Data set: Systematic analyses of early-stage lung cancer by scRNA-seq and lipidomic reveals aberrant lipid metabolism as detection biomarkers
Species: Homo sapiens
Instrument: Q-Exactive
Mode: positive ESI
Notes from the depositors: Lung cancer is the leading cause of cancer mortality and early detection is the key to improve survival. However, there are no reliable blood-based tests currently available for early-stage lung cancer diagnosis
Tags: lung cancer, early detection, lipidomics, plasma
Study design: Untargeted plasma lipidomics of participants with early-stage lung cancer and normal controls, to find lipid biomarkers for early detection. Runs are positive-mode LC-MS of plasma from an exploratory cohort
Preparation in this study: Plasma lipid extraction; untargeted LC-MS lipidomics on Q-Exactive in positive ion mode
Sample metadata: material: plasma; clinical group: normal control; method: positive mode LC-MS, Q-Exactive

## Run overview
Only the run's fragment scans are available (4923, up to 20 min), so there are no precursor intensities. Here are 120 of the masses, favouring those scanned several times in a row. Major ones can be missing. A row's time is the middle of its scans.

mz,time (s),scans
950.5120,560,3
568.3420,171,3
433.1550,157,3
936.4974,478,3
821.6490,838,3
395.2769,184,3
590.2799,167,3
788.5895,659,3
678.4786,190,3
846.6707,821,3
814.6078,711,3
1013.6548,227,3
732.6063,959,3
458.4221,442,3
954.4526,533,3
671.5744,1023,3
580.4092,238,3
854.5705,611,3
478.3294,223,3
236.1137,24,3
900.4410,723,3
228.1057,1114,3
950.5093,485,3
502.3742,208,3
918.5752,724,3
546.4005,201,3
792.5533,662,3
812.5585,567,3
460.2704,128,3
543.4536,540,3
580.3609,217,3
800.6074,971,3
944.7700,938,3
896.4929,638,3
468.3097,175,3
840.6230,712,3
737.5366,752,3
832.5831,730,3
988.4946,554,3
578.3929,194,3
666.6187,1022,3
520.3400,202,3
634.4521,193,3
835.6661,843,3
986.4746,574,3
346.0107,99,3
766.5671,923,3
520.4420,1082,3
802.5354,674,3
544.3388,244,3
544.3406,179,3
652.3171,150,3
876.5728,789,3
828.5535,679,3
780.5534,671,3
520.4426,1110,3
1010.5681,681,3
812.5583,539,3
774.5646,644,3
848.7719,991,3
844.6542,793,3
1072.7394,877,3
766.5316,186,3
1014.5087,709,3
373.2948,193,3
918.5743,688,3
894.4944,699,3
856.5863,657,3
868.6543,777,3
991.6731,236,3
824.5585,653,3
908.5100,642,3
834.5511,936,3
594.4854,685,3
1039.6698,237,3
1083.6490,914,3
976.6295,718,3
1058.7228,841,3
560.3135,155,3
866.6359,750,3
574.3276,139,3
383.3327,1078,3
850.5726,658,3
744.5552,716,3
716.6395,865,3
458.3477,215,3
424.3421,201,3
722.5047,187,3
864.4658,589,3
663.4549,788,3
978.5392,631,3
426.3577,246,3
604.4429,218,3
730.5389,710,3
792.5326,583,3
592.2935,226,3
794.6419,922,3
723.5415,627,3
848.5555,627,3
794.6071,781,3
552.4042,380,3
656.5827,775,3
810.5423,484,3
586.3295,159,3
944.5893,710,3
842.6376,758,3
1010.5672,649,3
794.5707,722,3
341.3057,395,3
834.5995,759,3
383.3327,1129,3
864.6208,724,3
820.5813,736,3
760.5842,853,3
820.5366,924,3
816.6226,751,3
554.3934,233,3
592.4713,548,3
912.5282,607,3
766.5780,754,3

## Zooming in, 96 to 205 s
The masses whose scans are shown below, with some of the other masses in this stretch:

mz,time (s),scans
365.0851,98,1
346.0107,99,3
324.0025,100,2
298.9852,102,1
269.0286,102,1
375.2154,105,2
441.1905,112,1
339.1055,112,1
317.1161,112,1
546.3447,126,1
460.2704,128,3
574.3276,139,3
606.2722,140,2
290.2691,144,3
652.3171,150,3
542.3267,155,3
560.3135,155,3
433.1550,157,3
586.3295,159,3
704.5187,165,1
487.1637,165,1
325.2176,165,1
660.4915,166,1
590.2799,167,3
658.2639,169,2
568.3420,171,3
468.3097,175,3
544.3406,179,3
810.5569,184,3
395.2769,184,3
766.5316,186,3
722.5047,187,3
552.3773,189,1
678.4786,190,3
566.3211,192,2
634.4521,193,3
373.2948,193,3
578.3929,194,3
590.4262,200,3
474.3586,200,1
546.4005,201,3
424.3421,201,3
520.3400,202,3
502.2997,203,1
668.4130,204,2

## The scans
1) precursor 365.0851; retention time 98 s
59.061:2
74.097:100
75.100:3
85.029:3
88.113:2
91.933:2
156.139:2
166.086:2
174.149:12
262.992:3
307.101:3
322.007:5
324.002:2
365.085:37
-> Best ion formula, uncertain: C12H22KO10+. This ion alone may not settle the call. Some main peaks are unassigned, so the spectrum may be mixed.

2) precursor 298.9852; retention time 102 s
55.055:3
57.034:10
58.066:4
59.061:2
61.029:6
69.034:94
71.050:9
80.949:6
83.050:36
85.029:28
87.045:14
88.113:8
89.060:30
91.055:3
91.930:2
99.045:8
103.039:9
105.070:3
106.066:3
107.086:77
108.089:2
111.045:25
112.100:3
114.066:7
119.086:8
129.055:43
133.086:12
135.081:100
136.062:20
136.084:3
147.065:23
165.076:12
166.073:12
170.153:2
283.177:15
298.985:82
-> By mass alone: 89.060 C4H9O2+, 88.113 C5H14N+, 87.045 C4H7O2+, 85.029 C4H5O2+, 61.029 C2H5O2+, 57.034 C3H5O+. Possible markers: 89.060 (polyethylene glycol unit).

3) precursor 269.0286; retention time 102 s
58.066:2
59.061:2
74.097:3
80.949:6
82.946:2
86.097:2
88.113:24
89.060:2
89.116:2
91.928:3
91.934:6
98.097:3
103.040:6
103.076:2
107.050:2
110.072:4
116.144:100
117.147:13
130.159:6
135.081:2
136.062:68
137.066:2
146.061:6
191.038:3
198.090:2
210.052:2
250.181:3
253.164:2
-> By mass alone: 103.040 C4H7O3+.

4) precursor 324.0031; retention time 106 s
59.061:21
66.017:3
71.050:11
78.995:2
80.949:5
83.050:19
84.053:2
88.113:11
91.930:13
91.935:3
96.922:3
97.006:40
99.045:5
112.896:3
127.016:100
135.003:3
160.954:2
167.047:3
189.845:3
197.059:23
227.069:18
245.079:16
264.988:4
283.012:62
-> By mass alone: 88.113 C5H14N+, 59.061 C2H7N2+.

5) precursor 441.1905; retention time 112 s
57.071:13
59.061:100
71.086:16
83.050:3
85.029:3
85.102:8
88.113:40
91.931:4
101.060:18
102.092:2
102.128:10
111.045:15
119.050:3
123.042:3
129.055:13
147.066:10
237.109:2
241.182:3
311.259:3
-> By mass alone: 102.128 C6H16N+, 88.113 C5H14N+, 85.102 C6H13+, 71.086 C5H11+, 59.061 C2H7N2+, 57.071 C4H9+.

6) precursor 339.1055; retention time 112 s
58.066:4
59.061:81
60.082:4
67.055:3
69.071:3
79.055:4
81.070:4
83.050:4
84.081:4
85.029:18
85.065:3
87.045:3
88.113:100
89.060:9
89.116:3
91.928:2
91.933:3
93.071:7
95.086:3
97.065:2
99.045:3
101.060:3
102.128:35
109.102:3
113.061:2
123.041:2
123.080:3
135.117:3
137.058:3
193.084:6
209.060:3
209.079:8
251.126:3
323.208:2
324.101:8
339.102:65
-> By mass alone: 102.128 C6H16N+, 93.071 C7H9+, 89.060 C4H9O2+, 88.113 C5H14N+, 85.029 C4H5O2+, 59.061 C2H7N2+. Possible markers: 85.029 (the acylcarnitine marker). Formula candidates: C11H19N2O10+ 0.11.

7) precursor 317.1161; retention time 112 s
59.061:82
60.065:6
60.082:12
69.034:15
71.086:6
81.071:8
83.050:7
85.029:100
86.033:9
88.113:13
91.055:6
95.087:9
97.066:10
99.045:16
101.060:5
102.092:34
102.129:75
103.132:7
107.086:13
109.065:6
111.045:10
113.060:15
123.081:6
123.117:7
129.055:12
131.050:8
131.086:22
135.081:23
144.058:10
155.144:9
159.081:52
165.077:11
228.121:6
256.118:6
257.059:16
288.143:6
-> By mass alone: 131.086 C10H11+, 123.117 C9H15+, 107.086 C8H11+, 102.129 C6H16N+, 95.087 C7H11+, 91.055 C7H7+, 88.113 C5H14N+, 85.029 C4H5O2+, 81.071 C6H9+, 71.086 C5H11+, 60.082 C3H10N+, 59.061 C2H7N2+. Possible markers: 85.029 (the acylcarnitine marker).

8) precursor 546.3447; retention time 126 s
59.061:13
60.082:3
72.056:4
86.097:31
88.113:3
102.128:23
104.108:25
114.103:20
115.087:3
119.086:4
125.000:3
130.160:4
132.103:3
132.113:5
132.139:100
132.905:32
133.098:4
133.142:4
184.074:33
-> By mass alone: 132.139 C7H18NO+, 104.108 C5H14NO+, 102.128 C6H16N+, 86.097 C5H12N+, 59.061 C2H7N2+. Possible markers: 104.108 (choline).

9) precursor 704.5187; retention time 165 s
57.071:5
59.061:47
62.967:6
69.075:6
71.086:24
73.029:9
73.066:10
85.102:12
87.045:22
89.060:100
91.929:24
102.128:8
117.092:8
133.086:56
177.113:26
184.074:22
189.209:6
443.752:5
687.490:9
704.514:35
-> Tentatively CCCCCCCCCCOCCOCCOCCOCCOCCOCCOCCOCCOCCOCCOCCOCCO or a related isomer (C34H70O13, [M+NH4]+).
Peak formulas, by exact mass:
57.071 C4H9+
71.086 C5H11+
73.029 C3H5O2+
73.066 C4H9O+
85.102 C6H13+
87.045 C4H7O2+
89.060 C4H9O2+
117.092 C6H13O2+
133.086 C6H13O3+
177.113 C8H17O4+
687.490 C34H71O13+
704.514 precursor

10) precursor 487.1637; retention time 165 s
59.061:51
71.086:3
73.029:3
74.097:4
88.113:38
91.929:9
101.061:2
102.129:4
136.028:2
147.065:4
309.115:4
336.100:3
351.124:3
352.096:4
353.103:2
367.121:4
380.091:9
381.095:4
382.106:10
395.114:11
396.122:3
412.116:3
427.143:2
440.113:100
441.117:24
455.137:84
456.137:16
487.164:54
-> By mass alone: 88.113 C5H14N+, 59.061 C2H7N2+.

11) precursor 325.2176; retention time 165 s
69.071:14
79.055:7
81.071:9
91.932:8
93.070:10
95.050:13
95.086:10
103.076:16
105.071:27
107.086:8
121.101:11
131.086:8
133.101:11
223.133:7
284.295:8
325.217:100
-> Best ion formula, uncertain: C22H29O2+. This scan alone may not settle the call.
Peak formulas, by exact mass:
69.071 C5H9+
79.055 C6H7+
81.071 C6H9+
93.070 C7H9+
95.050 C6H7O+
95.086 C7H11+
103.076 C5H11O2+
105.071 C8H9+
107.086 C8H11+
121.101 C9H13+
131.086 C10H11+
133.101 C10H13+
325.217 precursor

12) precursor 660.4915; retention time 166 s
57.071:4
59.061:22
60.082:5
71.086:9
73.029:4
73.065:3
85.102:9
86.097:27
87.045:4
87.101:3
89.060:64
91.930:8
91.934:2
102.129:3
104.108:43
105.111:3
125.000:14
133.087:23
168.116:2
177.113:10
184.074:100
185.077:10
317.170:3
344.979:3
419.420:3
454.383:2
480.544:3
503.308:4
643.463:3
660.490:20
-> By mass alone: 104.108 C5H14NO+, 89.060 C4H9O2+, 86.097 C5H12N+, 85.102 C6H13+, 71.086 C5H11+, 59.061 C2H7N2+. Possible markers: 104.108 (choline), 89.060 (polyethylene glycol unit).

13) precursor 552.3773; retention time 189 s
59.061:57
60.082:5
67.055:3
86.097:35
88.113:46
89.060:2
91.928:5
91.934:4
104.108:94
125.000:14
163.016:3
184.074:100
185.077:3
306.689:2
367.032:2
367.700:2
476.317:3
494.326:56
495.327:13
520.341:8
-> By mass alone: 104.108 C5H14NO+, 88.113 C5H14N+, 86.097 C5H12N+, 59.061 C2H7N2+. Possible markers: 104.108 (choline).

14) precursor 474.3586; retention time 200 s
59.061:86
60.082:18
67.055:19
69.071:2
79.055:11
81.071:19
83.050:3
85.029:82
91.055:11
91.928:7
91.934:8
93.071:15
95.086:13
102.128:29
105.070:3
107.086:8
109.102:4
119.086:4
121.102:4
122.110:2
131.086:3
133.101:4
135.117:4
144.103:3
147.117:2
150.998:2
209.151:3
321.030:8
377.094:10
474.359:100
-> Composition C29H48NO4+; not identified further. Likely class: Fatty Acyls.
Peak formulas, by exact mass:
60.082 C3H10N+
67.055 C5H7+
79.055 C6H7+
81.071 C6H9+
85.029 C4H5O2+
91.055 C7H7+
93.071 C7H9+
95.086 C7H11+
102.128 C6H16N+
107.086 C8H11+
109.102 C8H13+
119.086 C9H11+
121.102 C9H13+
133.101 C10H13+
135.117 C10H15+
474.359 precursor

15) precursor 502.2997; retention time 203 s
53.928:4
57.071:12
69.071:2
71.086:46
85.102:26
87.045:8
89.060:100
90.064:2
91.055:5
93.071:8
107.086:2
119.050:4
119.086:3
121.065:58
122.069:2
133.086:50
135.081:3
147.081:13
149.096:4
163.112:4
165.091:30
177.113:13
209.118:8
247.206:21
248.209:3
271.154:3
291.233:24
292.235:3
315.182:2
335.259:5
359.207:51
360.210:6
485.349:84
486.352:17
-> By mass alone: 93.071 C7H9+, 89.060 C4H9O2+, 87.045 C4H7O2+, 85.102 C6H13+, 71.086 C5H11+, 57.071 C4H9+. Possible markers: 89.060 (polyethylene glycol unit).

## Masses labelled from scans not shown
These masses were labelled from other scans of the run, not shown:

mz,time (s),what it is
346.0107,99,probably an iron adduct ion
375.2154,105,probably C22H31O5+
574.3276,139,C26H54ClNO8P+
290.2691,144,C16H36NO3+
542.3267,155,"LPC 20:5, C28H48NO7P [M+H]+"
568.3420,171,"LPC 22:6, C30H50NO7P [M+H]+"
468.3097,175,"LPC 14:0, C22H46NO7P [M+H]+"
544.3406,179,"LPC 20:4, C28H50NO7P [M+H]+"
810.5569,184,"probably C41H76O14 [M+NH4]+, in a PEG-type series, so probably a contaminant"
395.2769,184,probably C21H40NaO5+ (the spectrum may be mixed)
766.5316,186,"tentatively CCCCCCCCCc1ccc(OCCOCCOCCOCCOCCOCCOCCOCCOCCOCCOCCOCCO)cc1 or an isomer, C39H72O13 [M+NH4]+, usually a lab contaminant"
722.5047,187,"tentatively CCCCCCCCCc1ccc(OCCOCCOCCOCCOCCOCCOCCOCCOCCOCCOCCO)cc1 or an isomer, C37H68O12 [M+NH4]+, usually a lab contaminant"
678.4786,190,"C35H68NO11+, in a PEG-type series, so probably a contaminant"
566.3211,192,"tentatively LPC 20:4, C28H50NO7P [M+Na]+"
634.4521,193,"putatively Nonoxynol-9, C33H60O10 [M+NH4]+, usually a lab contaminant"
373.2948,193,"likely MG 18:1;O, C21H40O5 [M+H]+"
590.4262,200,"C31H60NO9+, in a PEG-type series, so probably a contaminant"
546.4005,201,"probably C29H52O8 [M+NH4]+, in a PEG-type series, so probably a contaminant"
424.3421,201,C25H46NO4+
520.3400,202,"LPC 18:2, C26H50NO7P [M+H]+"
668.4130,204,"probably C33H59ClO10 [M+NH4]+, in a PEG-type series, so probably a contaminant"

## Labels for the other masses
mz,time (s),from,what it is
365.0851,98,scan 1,tentatively C12H22KO10+ (the spectrum may be mixed)
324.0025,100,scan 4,not assigned
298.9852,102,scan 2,not assigned
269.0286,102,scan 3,not assigned
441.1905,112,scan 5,not assigned
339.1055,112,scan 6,not assigned
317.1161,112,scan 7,not assigned
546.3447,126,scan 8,not assigned
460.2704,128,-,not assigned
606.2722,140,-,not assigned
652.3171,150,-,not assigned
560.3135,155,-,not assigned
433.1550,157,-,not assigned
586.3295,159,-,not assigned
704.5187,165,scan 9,"tentatively CCCCCCCCCCOCCOCCOCCOCCOCCOCCOCCOCCOCCOCCOCCOCCO or an isomer, C34H70O13 [M+NH4]+, usually a lab contaminant"
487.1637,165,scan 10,not assigned
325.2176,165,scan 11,tentatively C22H29O2+
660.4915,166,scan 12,not assigned
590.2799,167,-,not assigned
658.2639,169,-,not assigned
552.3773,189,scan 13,not assigned
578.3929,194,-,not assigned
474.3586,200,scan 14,C29H48NO4+
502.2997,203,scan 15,not assigned